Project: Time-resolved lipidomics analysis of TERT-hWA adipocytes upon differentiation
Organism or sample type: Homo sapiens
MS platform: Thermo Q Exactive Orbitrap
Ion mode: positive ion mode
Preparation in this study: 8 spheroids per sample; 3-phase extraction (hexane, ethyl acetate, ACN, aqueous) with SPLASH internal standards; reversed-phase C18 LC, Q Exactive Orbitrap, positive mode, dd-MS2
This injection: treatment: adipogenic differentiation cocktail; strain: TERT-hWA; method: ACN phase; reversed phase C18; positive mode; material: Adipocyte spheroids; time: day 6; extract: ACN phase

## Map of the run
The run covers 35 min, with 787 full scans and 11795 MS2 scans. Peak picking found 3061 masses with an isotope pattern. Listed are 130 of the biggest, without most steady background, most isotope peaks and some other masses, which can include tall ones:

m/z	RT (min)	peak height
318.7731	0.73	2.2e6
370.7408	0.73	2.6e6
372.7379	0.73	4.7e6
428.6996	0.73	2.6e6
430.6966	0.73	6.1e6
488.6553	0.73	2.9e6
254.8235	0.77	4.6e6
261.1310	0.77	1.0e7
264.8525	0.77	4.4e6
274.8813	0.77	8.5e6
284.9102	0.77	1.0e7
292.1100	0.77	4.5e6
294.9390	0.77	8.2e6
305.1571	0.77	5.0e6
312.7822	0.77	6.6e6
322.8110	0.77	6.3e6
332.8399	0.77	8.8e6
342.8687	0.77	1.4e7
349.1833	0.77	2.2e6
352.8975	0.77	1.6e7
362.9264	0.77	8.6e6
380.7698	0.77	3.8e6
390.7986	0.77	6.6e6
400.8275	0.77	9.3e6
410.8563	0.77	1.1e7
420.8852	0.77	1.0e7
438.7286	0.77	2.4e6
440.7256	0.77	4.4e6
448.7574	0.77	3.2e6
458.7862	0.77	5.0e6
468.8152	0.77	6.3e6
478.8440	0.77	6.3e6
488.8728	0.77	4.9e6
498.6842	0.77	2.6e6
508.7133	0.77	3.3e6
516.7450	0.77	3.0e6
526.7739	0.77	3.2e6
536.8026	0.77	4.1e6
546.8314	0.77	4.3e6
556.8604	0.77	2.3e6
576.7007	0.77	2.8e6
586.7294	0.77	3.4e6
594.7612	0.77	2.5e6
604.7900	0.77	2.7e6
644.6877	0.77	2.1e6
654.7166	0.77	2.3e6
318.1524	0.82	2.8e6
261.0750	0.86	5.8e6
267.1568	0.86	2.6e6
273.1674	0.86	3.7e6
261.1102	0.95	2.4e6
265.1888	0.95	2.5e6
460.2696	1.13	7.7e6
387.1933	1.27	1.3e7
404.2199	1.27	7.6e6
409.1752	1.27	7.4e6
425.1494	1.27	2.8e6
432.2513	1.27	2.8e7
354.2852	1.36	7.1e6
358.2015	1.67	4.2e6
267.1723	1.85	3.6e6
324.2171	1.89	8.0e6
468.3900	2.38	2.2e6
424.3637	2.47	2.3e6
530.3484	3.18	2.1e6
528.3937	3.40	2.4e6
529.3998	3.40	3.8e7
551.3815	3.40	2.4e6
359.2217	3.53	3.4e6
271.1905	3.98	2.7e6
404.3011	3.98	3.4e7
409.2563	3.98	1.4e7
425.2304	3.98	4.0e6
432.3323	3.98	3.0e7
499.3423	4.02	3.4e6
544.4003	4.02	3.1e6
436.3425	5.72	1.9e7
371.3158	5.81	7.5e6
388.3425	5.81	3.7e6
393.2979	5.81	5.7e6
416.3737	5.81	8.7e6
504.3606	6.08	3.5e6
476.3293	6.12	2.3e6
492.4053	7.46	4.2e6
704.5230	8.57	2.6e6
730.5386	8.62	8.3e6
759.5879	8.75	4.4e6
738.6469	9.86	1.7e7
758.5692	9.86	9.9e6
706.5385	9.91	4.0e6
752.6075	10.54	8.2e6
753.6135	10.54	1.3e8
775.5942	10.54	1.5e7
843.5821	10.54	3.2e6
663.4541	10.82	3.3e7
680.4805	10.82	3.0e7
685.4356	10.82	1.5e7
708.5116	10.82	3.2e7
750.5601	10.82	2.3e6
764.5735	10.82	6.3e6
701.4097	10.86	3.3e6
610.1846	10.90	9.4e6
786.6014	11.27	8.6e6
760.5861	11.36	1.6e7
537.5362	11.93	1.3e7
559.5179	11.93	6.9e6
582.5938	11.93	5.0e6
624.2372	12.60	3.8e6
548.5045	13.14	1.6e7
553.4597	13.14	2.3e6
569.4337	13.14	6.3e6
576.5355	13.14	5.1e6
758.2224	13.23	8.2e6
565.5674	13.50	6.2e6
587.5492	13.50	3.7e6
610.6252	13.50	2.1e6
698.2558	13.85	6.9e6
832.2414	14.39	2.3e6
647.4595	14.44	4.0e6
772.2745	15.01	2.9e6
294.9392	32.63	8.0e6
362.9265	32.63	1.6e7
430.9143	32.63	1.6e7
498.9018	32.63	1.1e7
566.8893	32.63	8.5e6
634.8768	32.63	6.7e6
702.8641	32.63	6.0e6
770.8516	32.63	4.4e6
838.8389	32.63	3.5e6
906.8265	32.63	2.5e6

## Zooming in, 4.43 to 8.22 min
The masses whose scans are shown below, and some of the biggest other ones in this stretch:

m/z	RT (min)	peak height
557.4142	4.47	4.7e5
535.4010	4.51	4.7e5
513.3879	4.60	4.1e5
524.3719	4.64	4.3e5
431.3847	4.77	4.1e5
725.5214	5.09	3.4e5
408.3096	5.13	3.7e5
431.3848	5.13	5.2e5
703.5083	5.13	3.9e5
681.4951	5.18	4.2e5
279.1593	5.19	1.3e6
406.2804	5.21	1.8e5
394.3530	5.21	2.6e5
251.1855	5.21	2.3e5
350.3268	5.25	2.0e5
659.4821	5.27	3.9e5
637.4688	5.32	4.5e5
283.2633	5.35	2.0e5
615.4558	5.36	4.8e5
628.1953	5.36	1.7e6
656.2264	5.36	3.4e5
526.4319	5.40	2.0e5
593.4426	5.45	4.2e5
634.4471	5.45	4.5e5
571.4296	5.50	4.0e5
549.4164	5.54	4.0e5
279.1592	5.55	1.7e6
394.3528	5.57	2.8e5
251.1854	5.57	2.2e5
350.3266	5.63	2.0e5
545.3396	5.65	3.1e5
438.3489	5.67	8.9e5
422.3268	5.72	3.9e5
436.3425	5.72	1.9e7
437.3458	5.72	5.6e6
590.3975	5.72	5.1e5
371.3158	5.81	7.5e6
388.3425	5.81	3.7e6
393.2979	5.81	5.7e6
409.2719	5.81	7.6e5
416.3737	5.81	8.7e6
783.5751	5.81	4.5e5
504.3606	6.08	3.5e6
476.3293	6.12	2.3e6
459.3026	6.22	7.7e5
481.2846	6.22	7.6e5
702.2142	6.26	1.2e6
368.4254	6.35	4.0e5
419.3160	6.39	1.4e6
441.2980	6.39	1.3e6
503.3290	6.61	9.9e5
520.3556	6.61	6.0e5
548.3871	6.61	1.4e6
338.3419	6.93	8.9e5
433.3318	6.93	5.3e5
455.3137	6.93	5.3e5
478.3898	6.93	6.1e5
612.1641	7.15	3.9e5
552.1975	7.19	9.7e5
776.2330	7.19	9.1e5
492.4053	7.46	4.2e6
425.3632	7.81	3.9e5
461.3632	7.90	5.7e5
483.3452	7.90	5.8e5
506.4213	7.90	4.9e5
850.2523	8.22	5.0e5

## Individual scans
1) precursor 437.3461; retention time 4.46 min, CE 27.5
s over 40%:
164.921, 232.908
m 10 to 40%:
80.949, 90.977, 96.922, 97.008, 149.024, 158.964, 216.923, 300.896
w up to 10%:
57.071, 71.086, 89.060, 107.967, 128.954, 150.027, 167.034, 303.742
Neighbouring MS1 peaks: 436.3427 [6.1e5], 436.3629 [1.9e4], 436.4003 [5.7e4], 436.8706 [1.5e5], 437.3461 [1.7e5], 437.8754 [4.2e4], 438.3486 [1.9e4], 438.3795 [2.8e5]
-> Ion formula C26H46NO4+; adduct and structure open. The selected precursor is its M+1 isotope peak. The spectrum may be mixed.

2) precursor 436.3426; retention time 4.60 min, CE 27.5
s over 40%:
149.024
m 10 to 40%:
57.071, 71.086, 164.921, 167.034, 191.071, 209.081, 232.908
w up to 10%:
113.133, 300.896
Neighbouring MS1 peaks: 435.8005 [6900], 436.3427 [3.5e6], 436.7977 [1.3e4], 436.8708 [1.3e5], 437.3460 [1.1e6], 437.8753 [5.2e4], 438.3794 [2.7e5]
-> [M+NH4]+ of C26H42O4; a weak lead is Diisononyl phthalate, CC(C)CCCCCCOC(=O)c1ccccc1C(=O)OCCCCCCC(C)C or something close to it. Confidence 0.68.
Candidates for C26H42O4 [M+NH4]+, with the chance of each: Diisononyl phthalate, CC(C)CCCCCCOC(=O)c1ccccc1C(=O)OCCCCCCC(C)C: 27% | 3-O-pentadecyl 1-O-propyl benzene-1,3-dicarboxylate, CCCCCCCCCCCCCCCOC(=O)c1cccc(C(=O)OCCC)c1: 3% | Dinonyl phthalate, CCCCCCCCCOC(=O)c1ccccc1C(=O)OCCCCCCCCC: 3% | Octyl decyl phthalate, CCCCCCCCCCOC(=O)c1ccccc1C(=O)OCCCCCCCC: 3% | something else: 64%
Peaks: 57.071 C4H9+ | 71.086 C5H11+ | 113.133 C8H17+ | 149.024 C8H5O3+ | 167.034 C8H7O4+ | 191.071 C11H11O3+ | 209.081 C11H13O4+

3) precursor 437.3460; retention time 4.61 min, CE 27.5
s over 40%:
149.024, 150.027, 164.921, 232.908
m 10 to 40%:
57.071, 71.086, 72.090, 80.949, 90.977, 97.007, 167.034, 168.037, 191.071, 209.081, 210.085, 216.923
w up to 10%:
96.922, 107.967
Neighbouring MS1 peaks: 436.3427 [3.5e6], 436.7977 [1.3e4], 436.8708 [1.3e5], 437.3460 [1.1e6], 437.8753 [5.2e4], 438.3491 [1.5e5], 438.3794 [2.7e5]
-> Ion formula C26H46NO4+; adduct and structure open. The selected precursor is its M+1 isotope peak.

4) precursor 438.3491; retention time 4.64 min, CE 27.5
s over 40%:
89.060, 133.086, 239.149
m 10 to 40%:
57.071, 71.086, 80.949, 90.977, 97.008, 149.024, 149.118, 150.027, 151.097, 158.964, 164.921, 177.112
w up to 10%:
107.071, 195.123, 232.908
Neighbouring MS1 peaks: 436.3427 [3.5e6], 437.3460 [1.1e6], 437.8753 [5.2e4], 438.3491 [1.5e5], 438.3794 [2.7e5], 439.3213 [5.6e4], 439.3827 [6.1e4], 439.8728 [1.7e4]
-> [M+NH4]+ of C26H42O4; a weak lead is Diisononyl phthalate, CC(C)CCCCCCOC(=O)c1ccccc1C(=O)OCCCCCCC(C)C or something close to it. Confidence 0.57. Likely class: Benzene and substituted derivatives. The selected precursor is its M+2 isotope peak. The spectrum may be mixed.

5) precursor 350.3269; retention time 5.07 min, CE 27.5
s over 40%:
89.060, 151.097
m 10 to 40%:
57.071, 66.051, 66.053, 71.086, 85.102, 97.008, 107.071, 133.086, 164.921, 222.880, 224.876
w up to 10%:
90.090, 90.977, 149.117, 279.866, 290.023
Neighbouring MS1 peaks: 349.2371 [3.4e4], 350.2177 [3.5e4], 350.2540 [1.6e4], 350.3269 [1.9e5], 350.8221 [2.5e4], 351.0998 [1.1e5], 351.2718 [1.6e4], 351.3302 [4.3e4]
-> C19H44NO4+; most likely C19H40O4 as [M+NH4]+. No structure assigned. Confidence 0.92.
Candidates for C19H40O4 [M+NH4]+, with the chance of each: 2-[2-(2-tridecoxyethoxy)ethoxy]ethanol, CCCCCCCCCCCCCOCCOCCOCCO: 49% | 2-[2-(2-tridecan-2-yloxyethoxy)ethoxy]ethanol, CCCCCCCCCCCC(C)OCCOCCOCCO: 5% | something else: 46%
Peaks: 57.071 C4H9+ | 71.086 C5H11+ | 85.102 C6H13+ | 107.071 C4H11O3+ | 149.117 C7H17O3+ | 151.097 C6H15O4+

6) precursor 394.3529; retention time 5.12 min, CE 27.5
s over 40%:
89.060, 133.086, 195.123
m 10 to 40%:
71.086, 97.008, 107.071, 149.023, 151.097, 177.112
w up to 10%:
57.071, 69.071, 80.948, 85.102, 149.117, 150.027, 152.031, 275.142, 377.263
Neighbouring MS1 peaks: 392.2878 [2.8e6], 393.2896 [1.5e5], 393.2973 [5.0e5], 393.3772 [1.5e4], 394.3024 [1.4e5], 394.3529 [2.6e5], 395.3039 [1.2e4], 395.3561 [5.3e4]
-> C21H48NO5+; most likely C21H44O5 as [M+NH4]+. No structure assigned. Confidence 0.94. Likely class: Organooxygen compounds.
Candidates for C21H44O5 [M+NH4]+, with the chance of each: 2-[2-[2-(2-tridecoxyethoxy)ethoxy]ethoxy]ethanol, CCCCCCCCCCCCCOCCOCCOCCOCCO: 13% | 2-[2-[2-(2-tridecan-7-yloxyethoxy)ethoxy]ethoxy]ethanol, CCCCCCC(CCCCCC)OCCOCCOCCOCCO: 6% | CCCCCCCCCCCC(C)OCCOCCOCCOCCO (in silico): 4% | something else: 77%
Peaks: 57.071 C4H9+ | 69.071 C5H9+ | 71.086 C5H11+ | 85.102 C6H13+ | 107.071 C4H11O3+ | 149.117 C7H17O3+ | 151.097 C6H15O4+ | 195.123 C8H19O5+

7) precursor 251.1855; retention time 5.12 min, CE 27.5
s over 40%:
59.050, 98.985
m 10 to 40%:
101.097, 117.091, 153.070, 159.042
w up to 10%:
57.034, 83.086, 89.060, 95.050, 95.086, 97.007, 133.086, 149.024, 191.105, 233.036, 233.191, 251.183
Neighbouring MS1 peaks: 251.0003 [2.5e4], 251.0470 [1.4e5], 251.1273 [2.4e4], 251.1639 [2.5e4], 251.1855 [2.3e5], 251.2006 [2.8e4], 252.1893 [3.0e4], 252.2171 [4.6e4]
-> C12H27O5+; most likely C12H26O5 as [M+H]+. No structure assigned. Confidence 0.98.
Candidates for C12H26O5 [M+H]+, with the chance of each: Tetrapropylene glycol, CC(O)COC(C)COC(C)COC(C)CO: 31% | 1-[2-[2-(2-hydroxypropoxy)propoxy]propoxy]propan-2-ol, CC(O)COCC(C)OCC(C)OCC(C)O: 6% | 3-[3-[3-(3-hydroxypropoxy)propoxy]propoxy]propan-1-ol, OCCCOCCCOCCCOCCCO: 5% | CC(O)COC(C)COCC(C)OCC(C)O: 3% | something else: 55%
Peaks: 57.034 C3H5O+ | 59.050 C3H7O+ | 83.086 C6H11+ | 89.060 C4H9O2+ | 95.050 C6H7O+ | 101.097 C6H13O+ | 117.091 C6H13O2+ | 133.086 C6H13O3+

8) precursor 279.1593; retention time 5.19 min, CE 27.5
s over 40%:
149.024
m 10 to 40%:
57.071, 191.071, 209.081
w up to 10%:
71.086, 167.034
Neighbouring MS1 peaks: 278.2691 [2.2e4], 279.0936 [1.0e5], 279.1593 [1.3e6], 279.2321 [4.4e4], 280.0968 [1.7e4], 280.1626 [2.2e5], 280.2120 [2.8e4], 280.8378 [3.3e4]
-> C16H23O4+; most likely C16H22O4 as [M+H]+. No structure assigned. Confidence 0.96.
Candidates for C16H22O4 [M+H]+, with the chance of each: 2-O-pentan-2-yl 1-O-propyl benzene-1,2-dicarboxylate, CCCOC(=O)c1ccccc1C(=O)OC(C)CCC: 6% | Dibutyl phthalate, CCCCOC(=O)c1ccccc1C(=O)OCCCC: 4% | Diisobutyl phthalate, CC(C)COC(=O)c1ccccc1C(=O)OCC(C)C: 3% | something else: 87%
Peaks: 57.071 C4H9+ | 149.024 C8H5O3+ | 167.034 C8H7O4+ | 191.071 C11H11O3+ loss of C5H12O | 209.081 C11H13O4+ loss of C5H10

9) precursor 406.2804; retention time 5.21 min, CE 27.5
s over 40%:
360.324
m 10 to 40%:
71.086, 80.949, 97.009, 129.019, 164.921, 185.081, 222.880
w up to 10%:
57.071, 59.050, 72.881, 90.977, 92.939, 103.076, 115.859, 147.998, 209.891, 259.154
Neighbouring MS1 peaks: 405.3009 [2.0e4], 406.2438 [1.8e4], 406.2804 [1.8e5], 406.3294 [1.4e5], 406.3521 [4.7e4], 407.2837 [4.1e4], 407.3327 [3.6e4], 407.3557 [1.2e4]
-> Best ion formula, uncertain: C20H40NO7+. Some main peaks are unassigned, so the spectrum may be mixed. The spectrum may be mixed.

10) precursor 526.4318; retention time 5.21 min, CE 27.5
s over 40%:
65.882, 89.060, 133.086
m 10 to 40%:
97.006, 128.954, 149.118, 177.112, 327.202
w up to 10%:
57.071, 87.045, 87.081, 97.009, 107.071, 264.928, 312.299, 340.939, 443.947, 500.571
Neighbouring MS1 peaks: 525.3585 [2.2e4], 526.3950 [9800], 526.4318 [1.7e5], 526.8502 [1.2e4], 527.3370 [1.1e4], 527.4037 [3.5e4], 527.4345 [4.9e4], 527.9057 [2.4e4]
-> C27H60NO8+; most likely C27H56O8 as [M+NH4]+. No structure assigned. Confidence 0.88.
Candidates for C27H56O8 [M+NH4]+, with the chance of each: CCCCCCCCCCCCCOCCOCCOCCOCCOCCOCCOCCO: 27% | CC(C)CCCCCCCCCCOCCOCCOCCOCCOCCOCCOCCO: 7% | CCCCCCCCCCCC(C)OCCOCCOCCOCCOCCOCCOCCO (in silico): 4% | something else: 62%
Peaks: 57.071 C4H9+ | 87.045 C4H7O2+ | 87.081 C5H11O+ | 107.071 C4H11O3+ | 149.118 C7H17O3+ | 327.202 C14H31O8+

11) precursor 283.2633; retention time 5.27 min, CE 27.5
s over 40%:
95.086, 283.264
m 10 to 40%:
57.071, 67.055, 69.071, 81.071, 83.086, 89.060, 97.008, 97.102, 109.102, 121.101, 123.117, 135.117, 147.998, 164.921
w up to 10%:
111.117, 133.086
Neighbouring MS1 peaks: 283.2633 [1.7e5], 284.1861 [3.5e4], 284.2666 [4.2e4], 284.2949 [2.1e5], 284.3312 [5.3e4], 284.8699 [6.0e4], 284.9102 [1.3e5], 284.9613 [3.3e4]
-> C18H35O2+; most likely C18H34O2 as [M+H]+. No structure assigned. Confidence 0.91.
Peaks: 57.071 C4H9+ | 67.055 C5H7+ | 69.071 C5H9+ | 81.071 C6H9+ | 83.086 C6H11+ | 95.086 C7H11+ | 97.102 C7H13+ | 109.102 C8H13+ | 111.117 C8H15+ | 121.101 C9H13+ | 123.117 C9H15+ | 135.117 C10H15+ | 283.264 C18H35O2+ precursor

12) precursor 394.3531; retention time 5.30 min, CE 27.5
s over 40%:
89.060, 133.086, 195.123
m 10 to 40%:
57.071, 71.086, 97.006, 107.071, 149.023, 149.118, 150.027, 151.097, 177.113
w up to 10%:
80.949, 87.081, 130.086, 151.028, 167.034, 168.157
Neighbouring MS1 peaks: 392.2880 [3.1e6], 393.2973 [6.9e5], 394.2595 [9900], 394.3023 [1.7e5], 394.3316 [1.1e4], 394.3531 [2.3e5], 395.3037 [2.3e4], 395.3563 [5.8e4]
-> C21H48NO5+; most likely C21H44O5 as [M+NH4]+. No structure assigned. Confidence 0.94.
Candidates for C21H44O5 [M+NH4]+, with the chance of each: 2-[2-[2-(2-tridecoxyethoxy)ethoxy]ethoxy]ethanol, CCCCCCCCCCCCCOCCOCCOCCOCCO: 13% | 2-[2-[2-(2-tridecan-7-yloxyethoxy)ethoxy]ethoxy]ethanol, CCCCCCC(CCCCCC)OCCOCCOCCOCCO: 6% | CCCCCCCCCCCC(C)OCCOCCOCCOCCO (in silico): 4% | something else: 77%
Peaks: 57.071 C4H9+ | 71.086 C5H11+ | 87.081 C5H11O+ | 107.071 C4H11O3+ | 149.118 C7H17O3+ | 151.097 C6H15O4+ | 195.123 C8H19O5+

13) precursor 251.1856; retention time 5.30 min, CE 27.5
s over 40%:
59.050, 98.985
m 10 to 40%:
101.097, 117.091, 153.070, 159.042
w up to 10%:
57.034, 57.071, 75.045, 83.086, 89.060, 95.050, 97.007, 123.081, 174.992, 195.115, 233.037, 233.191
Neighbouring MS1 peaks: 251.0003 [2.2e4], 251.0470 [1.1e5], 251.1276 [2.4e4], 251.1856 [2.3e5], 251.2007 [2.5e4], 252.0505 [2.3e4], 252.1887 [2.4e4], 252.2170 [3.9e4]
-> C12H27O5+; most likely C12H26O5 as [M+H]+. No structure assigned. Confidence 0.98. Likely class: Organooxygen compounds.
Candidates for C12H26O5 [M+H]+, with the chance of each: Tetrapropylene glycol, CC(O)COC(C)COC(C)COC(C)CO: 31% | 1-[2-[2-(2-hydroxypropoxy)propoxy]propoxy]propan-2-ol, CC(O)COCC(C)OCC(C)OCC(C)O: 6% | 3-[3-[3-(3-hydroxypropoxy)propoxy]propoxy]propan-1-ol, OCCCOCCCOCCCOCCCO: 5% | CC(O)COC(C)COCC(C)OCC(C)O: 3% | something else: 55%
Peaks: 57.034 C3H5O+ | 57.071 C4H9+ | 59.050 C3H7O+ | 75.045 C3H7O2+ | 83.086 C6H11+ | 89.060 C4H9O2+ | 95.050 C6H7O+ | 101.097 C6H13O+ | 117.091 C6H13O2+

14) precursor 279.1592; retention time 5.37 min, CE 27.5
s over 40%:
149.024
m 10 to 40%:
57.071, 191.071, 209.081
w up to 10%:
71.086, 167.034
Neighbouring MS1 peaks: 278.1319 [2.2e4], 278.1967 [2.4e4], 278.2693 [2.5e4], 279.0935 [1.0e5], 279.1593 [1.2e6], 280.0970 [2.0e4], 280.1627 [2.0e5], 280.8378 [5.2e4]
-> C16H23O4+; most likely C16H22O4 as [M+H]+. No structure assigned. Confidence 0.96.
Candidates for C16H22O4 [M+H]+, with the chance of each: 2-O-pentan-2-yl 1-O-propyl benzene-1,2-dicarboxylate, CCCOC(=O)c1ccccc1C(=O)OC(C)CCC: 6% | Dibutyl phthalate, CCCCOC(=O)c1ccccc1C(=O)OCCCC: 4% | Diisobutyl phthalate, CC(C)COC(=O)c1ccccc1C(=O)OCC(C)C: 3% | something else: 87%
Peaks: 57.071 C4H9+ | 149.024 C8H5O3+ | 167.034 C8H7O4+ | 191.071 C11H11O3+ loss of C5H12O | 209.081 C11H13O4+ loss of C5H10

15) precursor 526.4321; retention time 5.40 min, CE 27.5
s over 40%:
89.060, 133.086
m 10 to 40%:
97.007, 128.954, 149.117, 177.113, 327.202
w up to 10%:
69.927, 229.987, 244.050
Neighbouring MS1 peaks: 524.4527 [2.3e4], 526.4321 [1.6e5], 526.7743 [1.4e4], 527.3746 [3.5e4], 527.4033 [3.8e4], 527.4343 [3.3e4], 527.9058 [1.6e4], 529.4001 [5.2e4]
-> C27H60NO8+; most likely C27H56O8 as [M+NH4]+. No structure assigned. Confidence 0.92.
Candidates for C27H56O8 [M+NH4]+, with the chance of each: CCCCCCCCCCCCCOCCOCCOCCOCCOCCOCCOCCO: 27% | CC(C)CCCCCCCCCCOCCOCCOCCOCCOCCOCCOCCO: 7% | CCCCCCCCCCCC(C)OCCOCCOCCOCCOCCOCCOCCO (in silico): 4% | something else: 62%
Peaks: 149.117 C7H17O3+ | 327.202 C14H31O8+

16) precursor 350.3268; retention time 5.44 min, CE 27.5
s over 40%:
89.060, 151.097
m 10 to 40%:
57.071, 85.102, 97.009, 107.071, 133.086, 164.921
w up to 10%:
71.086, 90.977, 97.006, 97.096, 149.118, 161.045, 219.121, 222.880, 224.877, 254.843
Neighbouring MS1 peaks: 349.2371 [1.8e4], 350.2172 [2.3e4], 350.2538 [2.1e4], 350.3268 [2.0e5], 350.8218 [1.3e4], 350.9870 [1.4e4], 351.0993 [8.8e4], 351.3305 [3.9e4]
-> C19H44NO4+; most likely C19H40O4 as [M+NH4]+. No structure assigned. Confidence 0.92.
Candidates for C19H40O4 [M+NH4]+, with the chance of each: 2-[2-(2-tridecoxyethoxy)ethoxy]ethanol, CCCCCCCCCCCCCOCCOCCOCCO: 49% | 2-[2-(2-tridecan-2-yloxyethoxy)ethoxy]ethanol, CCCCCCCCCCCC(C)OCCOCCOCCO: 5% | something else: 46%
Peaks: 57.071 C4H9+ | 71.086 C5H11+ | 85.102 C6H13+ | 107.071 C4H11O3+ | 149.118 C7H17O3+ | 151.097 C6H15O4+

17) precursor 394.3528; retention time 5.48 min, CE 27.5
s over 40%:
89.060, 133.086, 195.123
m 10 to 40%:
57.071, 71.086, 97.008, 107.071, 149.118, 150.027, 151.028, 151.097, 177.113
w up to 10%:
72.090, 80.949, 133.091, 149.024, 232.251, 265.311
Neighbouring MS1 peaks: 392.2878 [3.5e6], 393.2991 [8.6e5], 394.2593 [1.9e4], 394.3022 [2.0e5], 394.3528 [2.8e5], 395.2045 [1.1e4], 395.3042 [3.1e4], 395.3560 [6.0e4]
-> C21H48NO5+; most likely C21H44O5 as [M+NH4]+. No structure assigned. Confidence 0.94. Likely class: Organooxygen compounds.
Candidates for C21H44O5 [M+NH4]+, with the chance of each: 2-[2-[2-(2-tridecoxyethoxy)ethoxy]ethoxy]ethanol, CCCCCCCCCCCCCOCCOCCOCCOCCO: 13% | 2-[2-[2-(2-tridecan-7-yloxyethoxy)ethoxy]ethoxy]ethanol, CCCCCCC(CCCCCC)OCCOCCOCCOCCO: 6% | CCCCCCCCCCCC(C)OCCOCCOCCOCCO (in silico): 4% | something else: 77%
Peaks: 57.071 C4H9+ | 71.086 C5H11+ | 107.071 C4H11O3+ | 149.118 C7H17O3+ | 151.097 C6H15O4+ | 195.123 C8H19O5+

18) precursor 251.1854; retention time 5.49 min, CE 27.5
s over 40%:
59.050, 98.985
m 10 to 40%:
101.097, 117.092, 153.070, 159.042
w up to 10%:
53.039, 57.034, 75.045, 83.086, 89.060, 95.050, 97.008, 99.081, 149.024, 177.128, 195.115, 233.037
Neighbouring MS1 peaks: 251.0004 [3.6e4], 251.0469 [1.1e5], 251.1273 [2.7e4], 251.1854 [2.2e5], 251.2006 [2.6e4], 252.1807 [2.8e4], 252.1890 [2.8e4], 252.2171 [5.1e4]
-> C12H27O5+; most likely C12H26O5 as [M+H]+. No structure assigned. Confidence 0.97.
Candidates for C12H26O5 [M+H]+, with the chance of each: Tetrapropylene glycol, CC(O)COC(C)COC(C)COC(C)CO: 31% | 1-[2-[2-(2-hydroxypropoxy)propoxy]propoxy]propan-2-ol, CC(O)COCC(C)OCC(C)OCC(C)O: 6% | 3-[3-[3-(3-hydroxypropoxy)propoxy]propoxy]propan-1-ol, OCCCOCCCOCCCOCCCO: 5% | CC(O)COC(C)COCC(C)OCC(C)O: 3% | something else: 55%
Peaks: 57.034 C3H5O+ | 59.050 C3H7O+ | 83.086 C6H11+ | 89.060 C4H9O2+ | 95.050 C6H7O+ | 101.097 C6H13O+ | 117.092 C6H13O2+

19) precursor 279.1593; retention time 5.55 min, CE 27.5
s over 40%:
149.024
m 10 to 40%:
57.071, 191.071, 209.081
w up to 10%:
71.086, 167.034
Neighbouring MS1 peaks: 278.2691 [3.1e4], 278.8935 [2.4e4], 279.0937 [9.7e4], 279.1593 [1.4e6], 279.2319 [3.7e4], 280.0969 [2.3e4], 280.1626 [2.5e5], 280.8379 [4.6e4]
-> C16H23O4+; most likely C16H22O4 as [M+H]+. No structure assigned. Confidence 0.96. Likely class: Benzene and substituted derivatives.
Candidates for C16H22O4 [M+H]+, with the chance of each: 2-O-pentan-2-yl 1-O-propyl benzene-1,2-dicarboxylate, CCCOC(=O)c1ccccc1C(=O)OC(C)CCC: 6% | Dibutyl phthalate, CCCCOC(=O)c1ccccc1C(=O)OCCCC: 4% | Diisobutyl phthalate, CC(C)COC(=O)c1ccccc1C(=O)OCC(C)C: 3% | something else: 87%
Peaks: 57.071 C4H9+ | 149.024 C8H5O3+ | 167.034 C8H7O4+ | 191.071 C11H11O3+ loss of C5H12O | 209.081 C11H13O4+ loss of C5H10

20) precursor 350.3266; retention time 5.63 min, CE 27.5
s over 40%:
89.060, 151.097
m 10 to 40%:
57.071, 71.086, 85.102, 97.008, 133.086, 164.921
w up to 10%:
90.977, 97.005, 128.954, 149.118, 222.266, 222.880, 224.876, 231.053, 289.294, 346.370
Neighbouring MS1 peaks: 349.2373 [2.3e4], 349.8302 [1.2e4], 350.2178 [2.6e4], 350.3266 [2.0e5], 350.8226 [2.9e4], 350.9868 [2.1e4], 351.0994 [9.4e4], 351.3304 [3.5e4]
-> C19H44NO4+; most likely C19H40O4 as [M+NH4]+. No structure assigned. Confidence 0.92.
Candidates for C19H40O4 [M+NH4]+, with the chance of each: 2-[2-(2-tridecoxyethoxy)ethoxy]ethanol, CCCCCCCCCCCCCOCCOCCOCCO: 49% | 2-[2-(2-tridecan-2-yloxyethoxy)ethoxy]ethanol, CCCCCCCCCCCC(C)OCCOCCOCCO: 5% | something else: 46%
Peaks: 57.071 C4H9+ | 71.086 C5H11+ | 85.102 C6H13+ | 149.118 C7H17O3+ | 151.097 C6H15O4+

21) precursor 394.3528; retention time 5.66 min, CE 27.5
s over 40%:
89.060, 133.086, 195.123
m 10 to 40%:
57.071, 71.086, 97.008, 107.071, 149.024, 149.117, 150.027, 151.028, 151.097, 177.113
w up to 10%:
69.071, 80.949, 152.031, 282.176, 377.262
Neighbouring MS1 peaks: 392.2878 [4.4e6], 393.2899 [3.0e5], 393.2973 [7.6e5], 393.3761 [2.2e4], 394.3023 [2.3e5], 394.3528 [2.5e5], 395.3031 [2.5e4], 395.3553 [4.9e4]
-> C21H48NO5+; most likely C21H44O5 as [M+NH4]+. No structure assigned. Confidence 0.93.
Candidates for C21H44O5 [M+NH4]+, with the chance of each: 2-[2-[2-(2-tridecoxyethoxy)ethoxy]ethoxy]ethanol, CCCCCCCCCCCCCOCCOCCOCCOCCO: 13% | 2-[2-[2-(2-tridecan-7-yloxyethoxy)ethoxy]ethoxy]ethanol, CCCCCCC(CCCCCC)OCCOCCOCCOCCO: 6% | CCCCCCCCCCCC(C)OCCOCCOCCOCCO (in silico): 4% | something else: 77%
Peaks: 57.071 C4H9+ | 69.071 C5H9+ | 71.086 C5H11+ | 107.071 C4H11O3+ | 149.117 C7H17O3+ | 151.097 C6H15O4+ | 195.123 C8H19O5+

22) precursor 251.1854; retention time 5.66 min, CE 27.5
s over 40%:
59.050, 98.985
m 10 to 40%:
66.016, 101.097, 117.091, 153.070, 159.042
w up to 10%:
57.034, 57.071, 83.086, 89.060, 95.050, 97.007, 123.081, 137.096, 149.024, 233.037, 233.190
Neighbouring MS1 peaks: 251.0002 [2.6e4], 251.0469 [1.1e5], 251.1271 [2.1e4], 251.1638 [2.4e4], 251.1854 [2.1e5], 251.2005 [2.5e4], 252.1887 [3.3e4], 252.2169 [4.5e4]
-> C12H27O5+; most likely C12H26O5 as [M+H]+. No structure assigned. Confidence 0.97.
Candidates for C12H26O5 [M+H]+, with the chance of each: Tetrapropylene glycol, CC(O)COC(C)COC(C)COC(C)CO: 31% | 1-[2-[2-(2-hydroxypropoxy)propoxy]propoxy]propan-2-ol, CC(O)COCC(C)OCC(C)OCC(C)O: 6% | 3-[3-[3-(3-hydroxypropoxy)propoxy]propoxy]propan-1-ol, OCCCOCCCOCCCOCCCO: 5% | CC(O)COC(C)COCC(C)OCC(C)O: 3% | something else: 55%
Peaks: 57.034 C3H5O+ | 57.071 C4H9+ | 59.050 C3H7O+ | 83.086 C6H11+ | 89.060 C4H9O2+ | 95.050 C6H7O+ | 101.097 C6H13O+ | 117.091 C6H13O2+

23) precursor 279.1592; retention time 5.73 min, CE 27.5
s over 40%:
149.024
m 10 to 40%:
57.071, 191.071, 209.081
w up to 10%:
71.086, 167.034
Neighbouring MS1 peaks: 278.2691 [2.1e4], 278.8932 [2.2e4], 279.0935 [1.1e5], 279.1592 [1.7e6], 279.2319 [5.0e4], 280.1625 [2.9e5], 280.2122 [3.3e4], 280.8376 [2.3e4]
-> C16H23O4+; most likely C16H22O4 as [M+H]+. No structure assigned. Confidence 0.96.
Candidates for C16H22O4 [M+H]+, with the chance of each: 2-O-pentan-2-yl 1-O-propyl benzene-1,2-dicarboxylate, CCCOC(=O)c1ccccc1C(=O)OC(C)CCC: 6% | Dibutyl phthalate, CCCCOC(=O)c1ccccc1C(=O)OCCCC: 4% | Diisobutyl phthalate, CC(C)COC(=O)c1ccccc1C(=O)OCC(C)C: 3% | something else: 87%
Peaks: 57.071 C4H9+ | 149.024 C8H5O3+ | 167.034 C8H7O4+ | 191.071 C11H11O3+ loss of C5H12O | 209.081 C11H13O4+ loss of C5H10

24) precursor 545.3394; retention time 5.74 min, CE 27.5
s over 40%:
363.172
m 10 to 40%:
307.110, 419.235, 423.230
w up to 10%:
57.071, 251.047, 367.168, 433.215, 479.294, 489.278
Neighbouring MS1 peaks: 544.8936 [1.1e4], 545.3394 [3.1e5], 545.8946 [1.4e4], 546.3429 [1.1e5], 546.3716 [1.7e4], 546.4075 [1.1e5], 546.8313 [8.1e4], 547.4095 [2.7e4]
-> The ion is best explained as C32H50O5P+.
Peaks: 251.047 C12H12O4P+ | 307.110 C16H20O4P+ | 363.172 C20H28O4P+ | 367.168 C19H28O5P+ | 419.235 C24H36O4P+ | 423.230 C23H36O5P+ | 433.215 C24H34O5P+ | 479.294 C27H44O5P+ loss of C5H6 | 489.278 C28H42O5P+ loss of C4H8

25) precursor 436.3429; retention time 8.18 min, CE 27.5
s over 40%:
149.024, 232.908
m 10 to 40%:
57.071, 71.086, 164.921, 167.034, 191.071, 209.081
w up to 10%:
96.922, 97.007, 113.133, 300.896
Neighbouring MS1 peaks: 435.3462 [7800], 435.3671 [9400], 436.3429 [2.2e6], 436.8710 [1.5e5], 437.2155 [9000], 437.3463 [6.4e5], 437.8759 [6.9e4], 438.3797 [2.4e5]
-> [M+NH4]+ of C26H42O4; a weak lead is Diisononyl phthalate, CC(C)CCCCCCOC(=O)c1ccccc1C(=O)OCCCCCCC(C)C or something close to it. Confidence 0.68. Likely class: Benzene and substituted derivatives.
Candidates for C26H42O4 [M+NH4]+, with the chance of each: Diisononyl phthalate, CC(C)CCCCCCOC(=O)c1ccccc1C(=O)OCCCCCCC(C)C: 27% | 3-O-pentadecyl 1-O-propyl benzene-1,3-dicarboxylate, CCCCCCCCCCCCCCCOC(=O)c1cccc(C(=O)OCCC)c1: 3% | Dinonyl phthalate, CCCCCCCCCOC(=O)c1ccccc1C(=O)OCCCCCCCCC: 3% | Octyl decyl phthalate, CCCCCCCCCCOC(=O)c1ccccc1C(=O)OCCCCCCCC: 3% | something else: 64%
Peaks: 57.071 C4H9+ | 71.086 C5H11+ | 113.133 C8H17+ | 149.024 C8H5O3+ | 167.034 C8H7O4+ | 191.071 C11H11O3+ | 209.081 C11H13O4+

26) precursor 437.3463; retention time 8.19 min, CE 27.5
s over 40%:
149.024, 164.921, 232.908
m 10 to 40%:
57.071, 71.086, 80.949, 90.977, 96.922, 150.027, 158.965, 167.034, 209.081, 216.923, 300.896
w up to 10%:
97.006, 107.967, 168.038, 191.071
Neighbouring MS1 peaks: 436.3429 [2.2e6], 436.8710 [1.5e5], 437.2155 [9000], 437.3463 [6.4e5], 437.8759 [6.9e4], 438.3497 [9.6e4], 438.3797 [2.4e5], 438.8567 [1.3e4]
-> Ion formula C26H46NO4+; adduct and structure open. The selected precursor is its M+1 isotope peak.

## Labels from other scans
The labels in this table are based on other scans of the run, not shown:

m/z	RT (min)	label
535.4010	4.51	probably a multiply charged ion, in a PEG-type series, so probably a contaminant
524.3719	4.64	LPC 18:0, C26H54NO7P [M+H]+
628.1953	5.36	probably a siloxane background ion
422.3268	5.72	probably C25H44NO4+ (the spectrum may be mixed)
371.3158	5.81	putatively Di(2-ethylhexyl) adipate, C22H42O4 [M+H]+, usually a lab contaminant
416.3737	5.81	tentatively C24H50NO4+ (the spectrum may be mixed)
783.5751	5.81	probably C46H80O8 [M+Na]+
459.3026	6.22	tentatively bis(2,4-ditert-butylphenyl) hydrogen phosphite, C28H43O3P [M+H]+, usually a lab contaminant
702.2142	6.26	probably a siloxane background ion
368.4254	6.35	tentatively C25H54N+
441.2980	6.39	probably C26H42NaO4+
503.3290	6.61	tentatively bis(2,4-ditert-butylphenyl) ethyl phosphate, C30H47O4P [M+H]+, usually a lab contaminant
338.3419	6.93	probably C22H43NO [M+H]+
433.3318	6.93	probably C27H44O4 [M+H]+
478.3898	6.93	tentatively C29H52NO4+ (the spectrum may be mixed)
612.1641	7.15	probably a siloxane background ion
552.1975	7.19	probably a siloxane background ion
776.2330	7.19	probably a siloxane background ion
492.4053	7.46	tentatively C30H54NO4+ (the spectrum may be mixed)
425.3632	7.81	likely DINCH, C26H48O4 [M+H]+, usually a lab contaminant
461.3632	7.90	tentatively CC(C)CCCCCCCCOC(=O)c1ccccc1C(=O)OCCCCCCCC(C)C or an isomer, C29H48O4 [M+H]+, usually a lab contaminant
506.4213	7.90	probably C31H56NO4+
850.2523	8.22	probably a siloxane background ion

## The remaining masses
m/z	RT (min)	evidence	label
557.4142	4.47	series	likely a PEG-type polymer or detergent, one of a series with steps of C2H4O
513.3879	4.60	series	likely a PEG-type polymer or detergent, one of a series with steps of C2H4O
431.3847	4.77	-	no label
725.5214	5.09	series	likely a PEG-type polymer or detergent, one of a series with steps of C2H4O
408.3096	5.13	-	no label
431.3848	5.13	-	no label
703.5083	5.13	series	likely a PEG-type polymer or detergent, one of a series with steps of C2H4O
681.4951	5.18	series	likely a PEG-type polymer or detergent, one of a series with steps of C2H4O
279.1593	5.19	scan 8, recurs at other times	probably C16H22O4 [M+H]+ (perhaps background, or a peak's tail)
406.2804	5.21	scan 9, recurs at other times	tentatively C20H40NO7+ (the spectrum may be mixed) (perhaps background, or a peak's tail)
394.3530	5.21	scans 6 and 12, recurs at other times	probably C21H44O5 [M+NH4]+ (perhaps background, or a peak's tail)
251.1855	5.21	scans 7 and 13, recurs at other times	probably C12H26O5 [M+H]+ (perhaps background, or a peak's tail)
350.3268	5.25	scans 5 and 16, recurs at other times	probably C19H40O4 [M+NH4]+ (perhaps background, or a peak's tail)
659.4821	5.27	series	likely a PEG-type polymer or detergent, one of a series with steps of C2H4O
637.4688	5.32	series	likely a PEG-type polymer or detergent, one of a series with steps of C2H4O
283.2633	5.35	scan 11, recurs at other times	probably C18H34O2 [M+H]+ (perhaps background, or a peak's tail)
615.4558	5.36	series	likely a PEG-type polymer or detergent, one of a series with steps of C2H4O
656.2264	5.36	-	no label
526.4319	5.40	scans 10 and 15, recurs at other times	probably C27H56O8 [M+NH4]+ (perhaps background, or a peak's tail)
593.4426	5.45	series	likely a PEG-type polymer or detergent, one of a series with steps of C2H4O
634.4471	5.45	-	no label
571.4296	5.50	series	likely a PEG-type polymer or detergent, one of a series with steps of C2H4O
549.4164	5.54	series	likely a PEG-type polymer or detergent, one of a series with steps of C2H4O
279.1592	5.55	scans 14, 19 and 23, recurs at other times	probably C16H22O4 [M+H]+ (perhaps background, or a peak's tail)
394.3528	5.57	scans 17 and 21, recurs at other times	probably C21H44O5 [M+NH4]+ (perhaps background, or a peak's tail)
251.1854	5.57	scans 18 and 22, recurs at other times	probably C12H26O5 [M+H]+ (perhaps background, or a peak's tail)
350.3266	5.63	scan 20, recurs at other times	probably C19H40O4 [M+NH4]+ (perhaps background, or a peak's tail)
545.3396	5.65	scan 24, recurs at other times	C32H50O5P+ (perhaps background, or a peak's tail)
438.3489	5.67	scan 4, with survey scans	probably an isotope peak of 436.3425
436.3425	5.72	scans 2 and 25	tentatively Diisononyl phthalate or an isomer, C26H42O4 [M+NH4]+, usually a lab contaminant
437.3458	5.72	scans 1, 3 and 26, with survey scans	probably an isotope peak of 436.3425
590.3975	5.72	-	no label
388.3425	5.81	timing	probably [M+NH4]+ of the molecule that gives 371.3158 (putatively Di(2-ethylhexyl) adipate), usually a lab contaminant
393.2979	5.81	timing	probably [M+Na]+ of the molecule that gives 371.3158 (putatively Di(2-ethylhexyl) adipate), usually a lab contaminant
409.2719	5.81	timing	probably [M+K]+ of the molecule that gives 371.3158 (putatively Di(2-ethylhexyl) adipate), usually a lab contaminant
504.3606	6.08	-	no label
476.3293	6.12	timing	probably [M+NH4]+ of the molecule that gives 459.3026 (C28H43O3P), usually a lab contaminant
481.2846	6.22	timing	probably [M+Na]+ of the molecule that gives 459.3026 (C28H43O3P), usually a lab contaminant
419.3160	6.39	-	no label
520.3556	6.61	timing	probably [M+NH4]+ of the molecule that gives 503.3290 (tentatively bis(2,4-ditert-butylphenyl) ethyl phosphate), usually a lab contaminant
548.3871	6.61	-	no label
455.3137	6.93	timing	probably [M+Na]+ of the molecule that gives 433.3318 (C27H44O4)
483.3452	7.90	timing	probably [M+Na]+ of the molecule that gives 461.3632 (C29H48O4), usually a lab contaminant

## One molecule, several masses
- At 5.81 min, 4 masses probably come from one molecule, putatively Di(2-ethylhexyl) adipate (C22H42O4), usually a lab contaminant: 371.3158 [M+H]+, 393.2979 [M+Na]+, 388.3425 [M+NH4]+ and 409.2719 [M+K]+.
- At 6.22 min, 3 masses probably come from one molecule, tentatively bis(2,4-ditert-butylphenyl) hydrogen phosphite (C28H43O3P), usually a lab contaminant: 459.3026 [M+H]+, 481.2846 [M+Na]+ and 476.3293 [M+NH4]+.
- At 6.61 min, 2 masses probably come from one molecule, tentatively bis(2,4-ditert-butylphenyl) ethyl phosphate (C30H47O4P), usually a lab contaminant: 503.3290 [M+H]+ and 520.3556 [M+NH4]+.
- At 6.93 min, 2 masses probably come from one molecule, C27H44O4: 433.3318 [M+H]+ and 455.3137 [M+Na]+.
- At 7.90 min, 2 masses probably come from one molecule, tentatively CC(C)CCCCCCCCOC(=O)c1ccccc1C(=O)OCCCCCCCC(C)C or an isomer (C29H48O4), usually a lab contaminant: 461.3632 [M+H]+ and 483.3452 [M+Na]+.